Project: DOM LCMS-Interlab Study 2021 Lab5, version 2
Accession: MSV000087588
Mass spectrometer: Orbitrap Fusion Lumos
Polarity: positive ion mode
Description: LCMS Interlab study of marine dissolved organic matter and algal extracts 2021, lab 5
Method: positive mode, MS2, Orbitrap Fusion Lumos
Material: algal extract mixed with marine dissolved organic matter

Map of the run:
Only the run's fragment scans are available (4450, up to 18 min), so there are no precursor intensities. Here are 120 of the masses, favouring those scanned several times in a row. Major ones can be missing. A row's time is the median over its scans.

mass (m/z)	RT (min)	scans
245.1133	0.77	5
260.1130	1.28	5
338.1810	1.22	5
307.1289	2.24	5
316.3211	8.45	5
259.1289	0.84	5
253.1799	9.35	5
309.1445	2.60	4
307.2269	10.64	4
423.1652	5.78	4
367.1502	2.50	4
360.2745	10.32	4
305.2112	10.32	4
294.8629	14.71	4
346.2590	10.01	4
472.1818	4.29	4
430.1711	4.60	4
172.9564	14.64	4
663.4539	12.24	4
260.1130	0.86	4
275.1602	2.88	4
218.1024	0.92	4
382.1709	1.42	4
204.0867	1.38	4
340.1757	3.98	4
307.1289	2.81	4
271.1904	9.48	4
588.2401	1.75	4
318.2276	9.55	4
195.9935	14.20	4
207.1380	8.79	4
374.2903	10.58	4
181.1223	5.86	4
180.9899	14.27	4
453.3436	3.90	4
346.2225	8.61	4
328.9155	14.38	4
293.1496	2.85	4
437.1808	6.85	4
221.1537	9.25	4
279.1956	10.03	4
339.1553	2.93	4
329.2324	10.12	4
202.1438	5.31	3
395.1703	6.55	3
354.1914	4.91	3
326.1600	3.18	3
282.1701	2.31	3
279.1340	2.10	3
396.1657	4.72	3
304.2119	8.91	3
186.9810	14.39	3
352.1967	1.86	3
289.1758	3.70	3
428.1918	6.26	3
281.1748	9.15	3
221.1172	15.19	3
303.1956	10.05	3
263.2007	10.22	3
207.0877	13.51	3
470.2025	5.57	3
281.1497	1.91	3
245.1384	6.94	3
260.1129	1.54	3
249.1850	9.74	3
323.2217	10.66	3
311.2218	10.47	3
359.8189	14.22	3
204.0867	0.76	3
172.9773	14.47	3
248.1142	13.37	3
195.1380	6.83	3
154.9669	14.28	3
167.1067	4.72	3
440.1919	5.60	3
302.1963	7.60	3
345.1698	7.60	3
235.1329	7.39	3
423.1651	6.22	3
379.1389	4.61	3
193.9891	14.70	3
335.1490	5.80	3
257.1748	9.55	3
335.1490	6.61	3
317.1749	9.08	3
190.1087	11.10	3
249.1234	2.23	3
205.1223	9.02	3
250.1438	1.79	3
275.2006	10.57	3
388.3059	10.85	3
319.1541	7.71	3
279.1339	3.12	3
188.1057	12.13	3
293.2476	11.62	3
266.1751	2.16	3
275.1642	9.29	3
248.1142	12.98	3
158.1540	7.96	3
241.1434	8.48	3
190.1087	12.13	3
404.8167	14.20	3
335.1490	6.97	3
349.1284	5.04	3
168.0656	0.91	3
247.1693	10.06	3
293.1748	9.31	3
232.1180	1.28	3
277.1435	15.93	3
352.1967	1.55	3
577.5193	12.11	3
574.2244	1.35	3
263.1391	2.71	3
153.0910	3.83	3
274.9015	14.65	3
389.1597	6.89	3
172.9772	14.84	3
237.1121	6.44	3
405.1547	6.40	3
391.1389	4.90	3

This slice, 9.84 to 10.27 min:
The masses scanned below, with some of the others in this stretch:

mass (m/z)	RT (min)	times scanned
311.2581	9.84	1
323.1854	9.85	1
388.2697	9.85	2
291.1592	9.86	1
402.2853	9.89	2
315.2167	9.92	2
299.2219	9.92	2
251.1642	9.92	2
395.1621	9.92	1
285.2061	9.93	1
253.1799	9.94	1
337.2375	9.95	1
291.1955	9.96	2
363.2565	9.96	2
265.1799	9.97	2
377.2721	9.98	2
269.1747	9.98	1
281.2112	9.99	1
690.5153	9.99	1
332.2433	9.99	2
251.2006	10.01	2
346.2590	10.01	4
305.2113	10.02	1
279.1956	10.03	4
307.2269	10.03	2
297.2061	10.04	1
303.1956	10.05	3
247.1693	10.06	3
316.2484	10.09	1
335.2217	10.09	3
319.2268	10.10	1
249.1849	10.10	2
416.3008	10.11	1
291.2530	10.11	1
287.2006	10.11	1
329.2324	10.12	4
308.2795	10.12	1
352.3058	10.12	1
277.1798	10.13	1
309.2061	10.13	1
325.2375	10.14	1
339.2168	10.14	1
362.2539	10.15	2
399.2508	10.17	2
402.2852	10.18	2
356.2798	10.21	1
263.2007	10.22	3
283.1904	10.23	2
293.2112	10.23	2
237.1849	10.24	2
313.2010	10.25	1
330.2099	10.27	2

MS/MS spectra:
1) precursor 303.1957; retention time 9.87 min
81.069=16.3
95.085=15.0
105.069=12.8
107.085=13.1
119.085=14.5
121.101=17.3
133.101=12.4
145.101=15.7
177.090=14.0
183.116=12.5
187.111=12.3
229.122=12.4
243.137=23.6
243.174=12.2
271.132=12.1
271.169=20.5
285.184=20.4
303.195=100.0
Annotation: Composition C19H27O3+; not identified further.
Peaks:
- 303.195 = C19H27O3+ (precursor)
- 285.184 = C19H25O2+ loss of H2O
- 271.169 = C18H23O2+ loss of CH4O
- 243.174 = C17H23O+ loss of C2H4O2
- 243.137 = C16H19O2+ loss of C3H8O
- 229.122 = C15H17O2+ loss of C4H10O
- 187.111 = C13H15O+
- 183.116 = C14H15+
- 177.090 = C11H13O2+
- 145.101 = C11H13+
- 133.101 = C10H13+
- 121.101 = C9H13+
- 119.085 = C9H11+
- 107.085 = C8H11+
- 105.069 = C8H9+
- 95.085 = C7H11+
- 81.069 = C6H9+

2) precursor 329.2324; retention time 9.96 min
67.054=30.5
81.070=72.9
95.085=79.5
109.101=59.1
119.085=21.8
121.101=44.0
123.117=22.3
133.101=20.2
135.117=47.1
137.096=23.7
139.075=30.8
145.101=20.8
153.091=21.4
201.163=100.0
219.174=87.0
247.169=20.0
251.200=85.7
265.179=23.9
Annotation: Likely formula C18H32O5 ([M+H]+, ion C18H33O5+).
Peaks:
- 265.179 = C16H25O3+
- 251.200 = C16H27O2+ loss of C2H6O3
- 247.169 = C16H23O2+
- 219.174 = C15H23O+
- 201.163 = C15H21+
- 153.091 = C9H13O2+
- 145.101 = C11H13+
- 139.075 = C8H11O2+
- 137.096 = C9H13O+
- 135.117 = C10H15+
- 133.101 = C10H13+
- 123.117 = C9H15+
- 121.101 = C9H13+
- 119.085 = C9H11+
- 109.101 = C8H13+
- 95.085 = C7H11+
- 81.070 = C6H9+
- 67.054 = C5H7+

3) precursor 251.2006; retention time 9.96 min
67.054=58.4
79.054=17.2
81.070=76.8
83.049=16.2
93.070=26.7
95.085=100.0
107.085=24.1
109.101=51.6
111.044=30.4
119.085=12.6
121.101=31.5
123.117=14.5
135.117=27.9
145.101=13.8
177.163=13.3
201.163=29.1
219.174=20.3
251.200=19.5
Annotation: Composition C16H27O2+; not identified further.
Peaks:
- 251.200 = C16H27O2+ (precursor)
- 219.174 = C15H23O+ loss of CH4O
- 201.163 = C15H21+
- 177.163 = C13H21+ loss of C3H6O2
- 135.117 = C10H15+
- 123.117 = C9H15+
- 121.101 = C9H13+
- 119.085 = C9H11+
- 111.044 = C6H7O2+
- 109.101 = C8H13+
- 107.085 = C8H11+
- 95.085 = C7H11+
- 93.070 = C7H9+
- 83.049 = C5H7O+
- 81.070 = C6H9+
- 79.054 = C6H7+
- 67.054 = C5H7+

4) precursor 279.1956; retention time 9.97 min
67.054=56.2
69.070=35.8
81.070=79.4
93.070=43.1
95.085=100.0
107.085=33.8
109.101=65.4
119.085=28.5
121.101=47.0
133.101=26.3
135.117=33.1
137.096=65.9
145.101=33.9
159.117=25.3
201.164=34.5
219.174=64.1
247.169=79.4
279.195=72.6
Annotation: Composition C17H27O3+; not identified further.
Peaks:
- 279.195 = C17H27O3+ (precursor)
- 247.169 = C16H23O2+ loss of CH4O
- 219.174 = C15H23O+ loss of C2H4O2
- 201.164 = C15H21+ loss of C2H6O3
- 159.117 = C12H15+
- 145.101 = C11H13+
- 137.096 = C9H13O+
- 135.117 = C10H15+
- 133.101 = C10H13+
- 121.101 = C9H13+
- 119.085 = C9H11+
- 109.101 = C8H13+
- 107.085 = C8H11+
- 95.085 = C7H11+
- 93.070 = C7H9+
- 81.070 = C6H9+
- 69.070 = C5H9+
- 67.054 = C5H7+

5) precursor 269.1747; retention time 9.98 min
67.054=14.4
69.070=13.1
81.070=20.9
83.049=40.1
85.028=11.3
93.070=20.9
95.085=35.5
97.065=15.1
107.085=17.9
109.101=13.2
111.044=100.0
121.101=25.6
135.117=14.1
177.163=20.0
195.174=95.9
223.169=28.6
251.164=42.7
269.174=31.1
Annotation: Composition C15H25O4+; not identified further.
Peaks:
- 269.174 = C15H25O4+ (precursor)
- 251.164 = C15H23O3+ loss of H2O
- 223.169 = C14H23O2+ loss of CH2O2
- 195.174 = C13H23O+ loss of C2H2O3
- 177.163 = C13H21+ loss of C2H4O4
- 135.117 = C10H15+
- 121.101 = C9H13+
- 111.044 = C6H7O2+
- 109.101 = C8H13+
- 107.085 = C8H11+
- 97.065 = C6H9O+
- 95.085 = C7H11+
- 93.070 = C7H9+
- 85.028 = C4H5O2+
- 83.049 = C5H7O+
- 81.070 = C6H9+
- 69.070 = C5H9+
- 67.054 = C5H7+

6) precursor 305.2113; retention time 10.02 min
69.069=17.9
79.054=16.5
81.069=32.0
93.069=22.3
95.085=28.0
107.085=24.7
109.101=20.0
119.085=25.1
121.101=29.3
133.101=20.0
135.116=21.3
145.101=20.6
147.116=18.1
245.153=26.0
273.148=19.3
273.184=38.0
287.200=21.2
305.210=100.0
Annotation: Composition C19H29O3+; not identified further.
Peaks:
- 305.210 = C19H29O3+ (precursor)
- 287.200 = C19H27O2+ loss of H2O
- 273.184 = C18H25O2+ loss of CH4O
- 245.153 = C16H21O2+ loss of C3H8O
- 147.116 = C11H15+
- 145.101 = C11H13+
- 135.116 = C10H15+
- 133.101 = C10H13+
- 121.101 = C9H13+
- 119.085 = C9H11+
- 109.101 = C8H13+
- 107.085 = C8H11+
- 95.085 = C7H11+
- 93.069 = C7H9+
- 81.069 = C6H9+
- 79.054 = C6H7+
- 69.069 = C5H9+

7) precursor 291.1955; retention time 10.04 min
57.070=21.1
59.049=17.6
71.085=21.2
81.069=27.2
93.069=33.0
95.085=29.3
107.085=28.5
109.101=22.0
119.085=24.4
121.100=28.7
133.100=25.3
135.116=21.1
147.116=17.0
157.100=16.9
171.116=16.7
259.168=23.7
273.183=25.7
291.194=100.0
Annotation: Composition C18H27O3+; not identified further.
Peaks:
- 291.194 = C18H27O3+ (precursor)
- 171.116 = C13H15+
- 157.100 = C12H13+
- 147.116 = C11H15+
- 135.116 = C10H15+
- 133.100 = C10H13+
- 121.100 = C9H13+
- 119.085 = C9H11+
- 109.101 = C8H13+
- 107.085 = C8H11+
- 95.085 = C7H11+
- 93.069 = C7H9+
- 81.069 = C6H9+
- 71.085 = C5H11+
- 59.049 = C3H7O+
- 57.070 = C4H9+

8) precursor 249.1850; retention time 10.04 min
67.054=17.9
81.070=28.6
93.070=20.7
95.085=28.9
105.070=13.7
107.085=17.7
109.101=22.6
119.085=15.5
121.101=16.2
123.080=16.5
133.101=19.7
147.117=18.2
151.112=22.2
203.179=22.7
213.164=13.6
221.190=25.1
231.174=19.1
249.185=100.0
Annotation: Composition C16H25O2+; not identified further.
Peaks:
- 249.185 = C16H25O2+ (precursor)
- 231.174 = C16H23O+ loss of H2O
- 221.190 = C15H25O+ loss of CO
- 213.164 = C16H21+ loss of 2 H2O
- 203.179 = C15H23+ loss of CH2O2
- 151.112 = C10H15O+ loss of C6H10O
- 147.117 = C11H15+
- 133.101 = C10H13+
- 123.080 = C8H11O+
- 121.101 = C9H13+
- 119.085 = C9H11+
- 109.101 = C8H13+
- 107.085 = C8H11+
- 105.070 = C8H9+
- 95.085 = C7H11+
- 93.070 = C7H9+
- 81.070 = C6H9+
- 67.054 = C5H7+

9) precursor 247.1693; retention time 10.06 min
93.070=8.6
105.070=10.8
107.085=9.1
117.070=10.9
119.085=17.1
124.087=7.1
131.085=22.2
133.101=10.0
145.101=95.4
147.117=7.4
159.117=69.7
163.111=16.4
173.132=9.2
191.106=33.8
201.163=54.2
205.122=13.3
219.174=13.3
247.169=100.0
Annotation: Composition C16H23O2+; not identified further.
Peaks:
- 247.169 = C16H23O2+ (precursor)
- 219.174 = C15H23O+ loss of CO
- 205.122 = C13H17O2+ loss of C3H6
- 201.163 = C15H21+ loss of CH2O2
- 191.106 = C12H15O2+ loss of C4H8
- 173.132 = C13H17+ loss of C3H6O2
- 163.111 = C11H15O+ loss of C5H8O
- 159.117 = C12H15+ loss of C4H8O2
- 147.117 = C11H15+
- 145.101 = C11H13+
- 133.101 = C10H13+
- 131.085 = C10H11+
- 119.085 = C9H11+
- 117.070 = C9H9+
- 107.085 = C8H11+
- 105.070 = C8H9+
- 93.070 = C7H9+

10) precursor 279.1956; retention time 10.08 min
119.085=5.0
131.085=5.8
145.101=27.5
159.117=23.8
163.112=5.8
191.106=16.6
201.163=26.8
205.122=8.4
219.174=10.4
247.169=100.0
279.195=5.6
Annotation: Composition C17H27O3+; not identified further.
Peaks:
- 279.195 = C17H27O3+ (precursor)
- 247.169 = C16H23O2+ loss of CH4O
- 219.174 = C15H23O+ loss of C2H4O2
- 205.122 = C13H17O2+ loss of C4H10O
- 201.163 = C15H21+ loss of C2H6O3
- 191.106 = C12H15O2+ loss of C5H12O
- 163.112 = C11H15O+
- 159.117 = C12H15+
- 145.101 = C11H13+
- 131.085 = C10H11+
- 119.085 = C9H11+

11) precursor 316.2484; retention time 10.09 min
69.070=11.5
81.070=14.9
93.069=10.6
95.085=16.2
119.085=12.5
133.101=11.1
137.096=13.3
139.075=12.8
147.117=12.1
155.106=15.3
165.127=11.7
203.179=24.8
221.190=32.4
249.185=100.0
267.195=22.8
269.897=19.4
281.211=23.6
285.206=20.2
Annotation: Composition C17H34NO4+; not identified further.
Peaks:
- 285.206 = C16H29O4+ loss of CH5N
- 281.211 = C17H29O3+ loss of H2O + NH3
- 267.195 = C16H27O3+
- 249.185 = C16H25O2+
- 221.190 = C15H25O+
- 203.179 = C15H23+
- 165.127 = C11H17O+
- 155.106 = C9H15O2+
- 147.117 = C11H15+
- 139.075 = C8H11O2+
- 137.096 = C9H13O+
- 133.101 = C10H13+
- 119.085 = C9H11+
- 95.085 = C7H11+
- 93.069 = C7H9+
- 81.070 = C6H9+
- 69.070 = C5H9+

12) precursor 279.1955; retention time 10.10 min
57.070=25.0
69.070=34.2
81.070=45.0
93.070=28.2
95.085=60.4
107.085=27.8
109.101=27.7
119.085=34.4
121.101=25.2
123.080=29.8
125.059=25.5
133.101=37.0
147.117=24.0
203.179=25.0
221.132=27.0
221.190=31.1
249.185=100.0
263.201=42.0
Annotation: Composition C17H27O3+; not identified further.
Peaks:
- 249.185 = C16H25O2+ loss of CH2O
- 221.190 = C15H25O+ loss of C2H2O2
- 203.179 = C15H23+ loss of C2H4O3
- 147.117 = C11H15+
- 133.101 = C10H13+
- 125.059 = C7H9O2+
- 123.080 = C8H11O+
- 121.101 = C9H13+
- 119.085 = C9H11+
- 109.101 = C8H13+
- 107.085 = C8H11+
- 95.085 = C7H11+
- 93.070 = C7H9+
- 81.070 = C6H9+
- 69.070 = C5H9+
- 57.070 = C4H9+

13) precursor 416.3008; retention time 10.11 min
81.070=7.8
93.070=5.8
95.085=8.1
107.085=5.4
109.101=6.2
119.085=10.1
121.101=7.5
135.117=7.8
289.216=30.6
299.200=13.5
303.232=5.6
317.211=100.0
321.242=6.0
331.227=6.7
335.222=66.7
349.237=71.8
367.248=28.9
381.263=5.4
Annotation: Likely formula C22H38O6 ([M+NH4]+, ion C22H42NO6+).
Peaks:
- 381.263 = C22H37O5+ loss of H2O + NH3
- 367.248 = C21H35O5+
- 349.237 = C21H33O4+
- 335.222 = C20H31O4+
- 331.227 = C21H31O3+
- 321.242 = C20H33O3+
- 317.211 = C20H29O3+
- 303.232 = C20H31O2+
- 299.200 = C20H27O2+
- 289.216 = C19H29O2+
- 135.117 = C10H15+
- 121.101 = C9H13+
- 119.085 = C9H11+
- 109.101 = C8H13+
- 107.085 = C8H11+
- 95.085 = C7H11+
- 93.070 = C7H9+
- 81.070 = C6H9+

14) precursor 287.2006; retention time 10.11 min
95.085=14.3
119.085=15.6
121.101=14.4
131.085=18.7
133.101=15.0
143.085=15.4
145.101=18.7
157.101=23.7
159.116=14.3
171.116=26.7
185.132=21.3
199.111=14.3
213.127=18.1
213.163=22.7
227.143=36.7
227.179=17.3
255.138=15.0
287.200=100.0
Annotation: Composition C19H27O2+; not identified further.
Peaks:
- 287.200 = C19H27O2+ (precursor)
- 227.179 = C17H23+ loss of C2H4O2
- 227.143 = C16H19O+ loss of C3H8O
- 213.163 = C16H21+ loss of C3H6O2
- 213.127 = C15H17O+ loss of C4H10O
- 199.111 = C14H15O+ loss of C5H12O
- 185.132 = C14H17+
- 171.116 = C13H15+
- 159.116 = C12H15+
- 157.101 = C12H13+
- 145.101 = C11H13+
- 143.085 = C11H11+
- 133.101 = C10H13+
- 131.085 = C10H11+
- 121.101 = C9H13+
- 119.085 = C9H11+
- 95.085 = C7H11+

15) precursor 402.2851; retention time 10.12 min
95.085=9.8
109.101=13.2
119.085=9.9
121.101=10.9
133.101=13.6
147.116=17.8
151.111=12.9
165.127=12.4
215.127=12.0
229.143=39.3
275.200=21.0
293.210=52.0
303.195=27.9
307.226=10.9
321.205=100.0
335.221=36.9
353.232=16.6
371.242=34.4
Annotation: Likely formula C21H36O6 ([M+NH4]+, ion C21H40NO6+).
Peaks:
- 371.242 = C20H35O6+ loss of CH5N
- 353.232 = C20H33O5+
- 335.221 = C20H31O4+
- 321.205 = C19H29O4+
- 307.226 = C19H31O3+
- 303.195 = C19H27O3+
- 293.210 = C18H29O3+
- 275.200 = C18H27O2+
- 229.143 = C12H21O4+
- 215.127 = C11H19O4+
- 165.127 = C11H17O+
- 151.111 = C10H15O+
- 147.116 = C11H15+
- 133.101 = C10H13+
- 121.101 = C9H13+
- 119.085 = C9H11+
- 109.101 = C8H13+
- 95.085 = C7H11+

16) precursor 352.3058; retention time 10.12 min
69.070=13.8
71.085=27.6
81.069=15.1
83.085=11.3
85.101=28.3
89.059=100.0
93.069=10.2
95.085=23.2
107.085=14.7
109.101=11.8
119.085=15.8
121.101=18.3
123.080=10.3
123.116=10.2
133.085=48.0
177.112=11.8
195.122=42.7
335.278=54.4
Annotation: Likely formula C18H38O5 ([M+NH4]+, ion C18H42NO5+).
Chance of each structure for C18H38O5 [M+NH4]+:
- 2-[2-[2-(2-decoxyethoxy)ethoxy]ethoxy]ethanol, CCCCCCCCCCOCCOCCOCCOCCO, p=0.19
- not listed, p=0.81
Peaks:
- 335.278 = C18H39O5+ loss of NH3
- 195.122 = C8H19O5+
- 123.116 = C9H15+
- 123.080 = C8H11O+
- 121.101 = C9H13+
- 119.085 = C9H11+
- 109.101 = C8H13+
- 107.085 = C8H11+
- 95.085 = C7H11+
- 93.069 = C7H9+
- 85.101 = C6H13+
- 83.085 = C6H11+
- 81.069 = C6H9+
- 71.085 = C5H11+
- 69.070 = C5H9+

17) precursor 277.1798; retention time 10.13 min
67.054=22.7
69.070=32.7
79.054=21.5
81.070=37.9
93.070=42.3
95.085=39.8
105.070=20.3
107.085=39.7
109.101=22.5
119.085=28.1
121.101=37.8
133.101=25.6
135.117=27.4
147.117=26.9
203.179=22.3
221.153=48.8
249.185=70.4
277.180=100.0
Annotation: Composition C17H25O3+; not identified further.
Peaks:
- 277.180 = C17H25O3+ (precursor)
- 249.185 = C16H25O2+ loss of CO
- 221.153 = C14H21O2+ loss of C3H4O
- 203.179 = C15H23+ loss of C2H2O3
- 147.117 = C11H15+
- 135.117 = C10H15+
- 133.101 = C10H13+
- 121.101 = C9H13+
- 119.085 = C9H11+
- 109.101 = C8H13+
- 107.085 = C8H11+
- 105.070 = C8H9+
- 95.085 = C7H11+
- 93.070 = C7H9+
- 81.070 = C6H9+
- 79.054 = C6H7+
- 69.070 = C5H9+
- 67.054 = C5H7+

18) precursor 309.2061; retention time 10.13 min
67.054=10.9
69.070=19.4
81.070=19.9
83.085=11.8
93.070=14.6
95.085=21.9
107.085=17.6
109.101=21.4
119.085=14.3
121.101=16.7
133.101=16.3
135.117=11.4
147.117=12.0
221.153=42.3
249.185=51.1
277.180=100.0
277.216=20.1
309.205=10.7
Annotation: Composition C18H29O4+; not identified further.
Peaks:
- 309.205 = C18H29O4+ (precursor)
- 277.180 = C17H25O3+ loss of CH4O
- 249.185 = C16H25O2+ loss of C2H4O2
- 221.153 = C14H21O2+ loss of C4H8O2
- 147.117 = C11H15+
- 135.117 = C10H15+
- 133.101 = C10H13+
- 121.101 = C9H13+
- 119.085 = C9H11+
- 109.101 = C8H13+
- 107.085 = C8H11+
- 95.085 = C7H11+
- 93.070 = C7H9+
- 83.085 = C6H11+
- 81.070 = C6H9+
- 69.070 = C5H9+
- 67.054 = C5H7+

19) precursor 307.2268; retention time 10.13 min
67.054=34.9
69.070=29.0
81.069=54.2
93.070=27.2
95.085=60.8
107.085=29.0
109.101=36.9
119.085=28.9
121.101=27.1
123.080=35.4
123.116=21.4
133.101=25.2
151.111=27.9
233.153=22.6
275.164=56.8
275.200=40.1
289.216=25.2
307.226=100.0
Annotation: Composition C19H31O3+; not identified further.
Peaks:
- 307.226 = C19H31O3+ (precursor)
- 289.216 = C19H29O2+ loss of H2O
- 275.200 = C18H27O2+ loss of CH4O
- 233.153 = C15H21O2+ loss of C4H10O
- 151.111 = C10H15O+
- 133.101 = C10H13+
- 123.116 = C9H15+
- 123.080 = C8H11O+
- 121.101 = C9H13+
- 119.085 = C9H11+
- 109.101 = C8H13+
- 107.085 = C8H11+
- 95.085 = C7H11+
- 93.070 = C7H9+
- 81.069 = C6H9+
- 69.070 = C5H9+
- 67.054 = C5H7+

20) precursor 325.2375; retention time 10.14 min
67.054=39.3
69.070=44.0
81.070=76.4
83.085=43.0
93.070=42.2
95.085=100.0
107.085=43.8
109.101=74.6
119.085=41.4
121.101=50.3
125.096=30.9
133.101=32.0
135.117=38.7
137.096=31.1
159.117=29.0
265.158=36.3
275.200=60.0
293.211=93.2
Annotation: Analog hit: FA 18:2;O3 | [M+H-H2O]+ | delta +14.0157 | +CH2. That gives C19H33O4+. The link is tentative.
Peaks:
- 293.211 = C18H29O3+ loss of CH4O
- 275.200 = C18H27O2+
- 159.117 = C12H15+
- 137.096 = C9H13O+
- 135.117 = C10H15+
- 133.101 = C10H13+
- 125.096 = C8H13O+
- 121.101 = C9H13+
- 119.085 = C9H11+
- 109.101 = C8H13+
- 107.085 = C8H11+
- 95.085 = C7H11+
- 93.070 = C7H9+
- 83.085 = C6H11+
- 81.070 = C6H9+
- 69.070 = C5H9+
- 67.054 = C5H7+

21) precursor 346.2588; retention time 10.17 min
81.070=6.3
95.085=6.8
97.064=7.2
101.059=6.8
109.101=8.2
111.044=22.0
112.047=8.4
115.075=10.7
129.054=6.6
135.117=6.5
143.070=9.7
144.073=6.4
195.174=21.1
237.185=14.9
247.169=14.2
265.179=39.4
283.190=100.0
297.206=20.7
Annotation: Likely formula C18H32O5 ([M+NH4]+, ion C18H36NO5+).
Peaks:
- 297.206 = C17H29O4+
- 283.190 = C16H27O4+
- 265.179 = C16H25O3+
- 247.169 = C16H23O2+
- 237.185 = C15H25O2+
- 195.174 = C13H23O+
- 143.070 = C7H11O3+
- 135.117 = C10H15+
- 129.054 = C6H9O3+
- 115.075 = C6H11O2+
- 111.044 = C6H7O2+
- 109.101 = C8H13+
- 101.059 = C5H9O2+
- 97.064 = C6H9O+
- 95.085 = C7H11+
- 81.070 = C6H9+

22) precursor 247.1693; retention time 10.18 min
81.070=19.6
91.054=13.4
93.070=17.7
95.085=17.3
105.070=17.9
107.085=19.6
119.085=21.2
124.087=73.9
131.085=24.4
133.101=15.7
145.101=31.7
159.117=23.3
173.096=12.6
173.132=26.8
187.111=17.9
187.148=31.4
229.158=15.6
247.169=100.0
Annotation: Composition C16H23O2+; not identified further.
Peaks:
- 247.169 = C16H23O2+ (precursor)
- 229.158 = C16H21O+ loss of H2O
- 187.148 = C14H19+ loss of C2H4O2
- 187.111 = C13H15O+ loss of C3H8O
- 173.132 = C13H17+ loss of C3H6O2
- 173.096 = C12H13O+ loss of C4H10O
- 159.117 = C12H15+ loss of C4H8O2
- 145.101 = C11H13+
- 133.101 = C10H13+
- 131.085 = C10H11+
- 119.085 = C9H11+
- 107.085 = C8H11+
- 105.070 = C8H9+
- 95.085 = C7H11+
- 93.070 = C7H9+
- 91.054 = C7H7+
- 81.070 = C6H9+

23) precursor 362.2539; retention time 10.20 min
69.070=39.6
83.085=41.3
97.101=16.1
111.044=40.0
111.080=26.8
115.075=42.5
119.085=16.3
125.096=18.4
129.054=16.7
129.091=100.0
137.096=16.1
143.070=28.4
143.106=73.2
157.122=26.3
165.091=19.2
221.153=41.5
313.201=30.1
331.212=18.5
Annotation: Likely formula C18H32O6 ([M+NH4]+, ion C18H36NO6+).
Peaks:
- 331.212 = C17H31O6+ loss of CH5N
- 313.201 = C17H29O5+
- 165.091 = C10H13O2+
- 157.122 = C9H17O2+
- 143.106 = C8H15O2+
- 143.070 = C7H11O3+
- 137.096 = C9H13O+
- 129.091 = C7H13O2+
- 129.054 = C6H9O3+
- 125.096 = C8H13O+
- 119.085 = C9H11+
- 115.075 = C6H11O2+
- 111.080 = C7H11O+
- 111.044 = C6H7O2+
- 97.101 = C7H13+
- 83.085 = C6H11+
- 69.070 = C5H9+

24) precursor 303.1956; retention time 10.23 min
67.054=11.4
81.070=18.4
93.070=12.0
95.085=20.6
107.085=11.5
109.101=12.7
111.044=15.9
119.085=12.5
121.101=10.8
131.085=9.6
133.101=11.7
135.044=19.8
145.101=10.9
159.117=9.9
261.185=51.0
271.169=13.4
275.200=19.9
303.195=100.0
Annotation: Composition C19H27O3+; not identified further.
Peaks:
- 303.195 = C19H27O3+ (precursor)
- 275.200 = C18H27O2+ loss of CO
- 271.169 = C18H23O2+ loss of CH4O
- 261.185 = C17H25O2+ loss of C2H2O
- 159.117 = C12H15+
- 145.101 = C11H13+
- 135.044 = C8H7O2+
- 133.101 = C10H13+
- 131.085 = C10H11+
- 121.101 = C9H13+
- 119.085 = C9H11+
- 111.044 = C6H7O2+
- 109.101 = C8H13+
- 107.085 = C8H11+
- 95.085 = C7H11+
- 93.070 = C7H9+
- 81.070 = C6H9+
- 67.054 = C5H7+

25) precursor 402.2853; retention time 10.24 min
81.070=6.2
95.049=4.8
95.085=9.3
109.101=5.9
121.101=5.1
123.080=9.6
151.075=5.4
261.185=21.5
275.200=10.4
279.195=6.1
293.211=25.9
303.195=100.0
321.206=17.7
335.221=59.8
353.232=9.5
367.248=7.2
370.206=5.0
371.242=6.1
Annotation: Likely formula C21H36O6 ([M+NH4]+, ion C21H40NO6+).
Peaks:
- 371.242 = C20H35O6+ loss of CH5N
- 367.248 = C21H35O5+ loss of H2O + NH3
- 353.232 = C20H33O5+
- 335.221 = C20H31O4+
- 321.206 = C19H29O4+
- 303.195 = C19H27O3+
- 293.211 = C18H29O3+
- 275.200 = C18H27O2+
- 151.075 = C9H11O2+
- 123.080 = C8H11O+
- 121.101 = C9H13+
- 109.101 = C8H13+
- 95.085 = C7H11+
- 95.049 = C6H7O+
- 81.070 = C6H9+

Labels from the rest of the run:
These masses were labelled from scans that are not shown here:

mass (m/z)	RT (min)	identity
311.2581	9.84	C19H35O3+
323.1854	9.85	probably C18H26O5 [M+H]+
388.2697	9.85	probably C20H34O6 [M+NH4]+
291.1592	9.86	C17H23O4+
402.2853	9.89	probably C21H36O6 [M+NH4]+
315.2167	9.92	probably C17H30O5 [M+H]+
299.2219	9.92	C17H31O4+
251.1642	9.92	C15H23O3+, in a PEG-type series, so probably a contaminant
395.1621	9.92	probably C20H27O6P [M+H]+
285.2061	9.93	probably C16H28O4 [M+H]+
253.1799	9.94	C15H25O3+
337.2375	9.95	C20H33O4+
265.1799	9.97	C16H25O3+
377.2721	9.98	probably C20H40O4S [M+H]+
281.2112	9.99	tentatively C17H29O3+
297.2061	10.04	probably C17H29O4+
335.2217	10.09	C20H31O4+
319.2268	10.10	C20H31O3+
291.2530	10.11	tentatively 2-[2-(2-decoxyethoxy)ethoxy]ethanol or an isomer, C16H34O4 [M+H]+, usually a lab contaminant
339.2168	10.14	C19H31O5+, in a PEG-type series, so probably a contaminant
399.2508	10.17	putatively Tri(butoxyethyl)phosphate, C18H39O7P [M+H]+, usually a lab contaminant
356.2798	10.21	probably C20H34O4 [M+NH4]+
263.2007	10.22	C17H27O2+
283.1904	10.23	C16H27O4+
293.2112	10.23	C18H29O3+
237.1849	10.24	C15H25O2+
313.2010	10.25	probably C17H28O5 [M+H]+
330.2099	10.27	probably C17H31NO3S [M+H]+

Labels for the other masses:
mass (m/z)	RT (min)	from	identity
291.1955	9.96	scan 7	C18H27O3+
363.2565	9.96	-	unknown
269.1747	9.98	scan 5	C15H25O4+
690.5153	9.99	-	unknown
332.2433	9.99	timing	probably [M+NH4]+ of the molecule that gives 315.2167 (C17H30O5)
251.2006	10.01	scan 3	C16H27O2+
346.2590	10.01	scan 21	probably C18H32O5 [M+NH4]+
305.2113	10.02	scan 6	C19H29O3+
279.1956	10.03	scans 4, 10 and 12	C17H27O3+
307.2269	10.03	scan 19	C19H31O3+
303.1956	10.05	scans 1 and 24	C19H27O3+
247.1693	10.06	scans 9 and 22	C16H23O2+
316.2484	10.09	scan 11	C17H34NO4+
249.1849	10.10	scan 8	C16H25O2+
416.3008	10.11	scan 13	probably C22H38O6 [M+NH4]+
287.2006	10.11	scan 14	C19H27O2+
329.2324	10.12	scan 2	probably C18H32O5 [M+H]+
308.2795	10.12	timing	probably [M+NH4]+ of the molecule that gives 291.2530 (tentatively 2-[2-(2-decoxyethoxy)ethoxy]ethanol or an isomer), usually a lab contaminant
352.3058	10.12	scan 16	probably C18H38O5 [M+NH4]+
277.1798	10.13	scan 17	C17H25O3+
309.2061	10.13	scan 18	C18H29O4+
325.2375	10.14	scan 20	C19H33O4+
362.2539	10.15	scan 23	probably C18H32O6 [M+NH4]+
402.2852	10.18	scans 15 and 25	probably C21H36O6 [M+NH4]+

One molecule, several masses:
- At 9.92 min, 2 masses probably come from one molecule, C17H30O5: 315.2167 [M+H]+ and 332.2433 [M+NH4]+.
- At 10.11 min, 2 masses probably come from one molecule, tentatively 2-[2-(2-decoxyethoxy)ethoxy]ethanol or an isomer (C16H34O4), usually a lab contaminant: 291.2530 [M+H]+ and 308.2795 [M+NH4]+.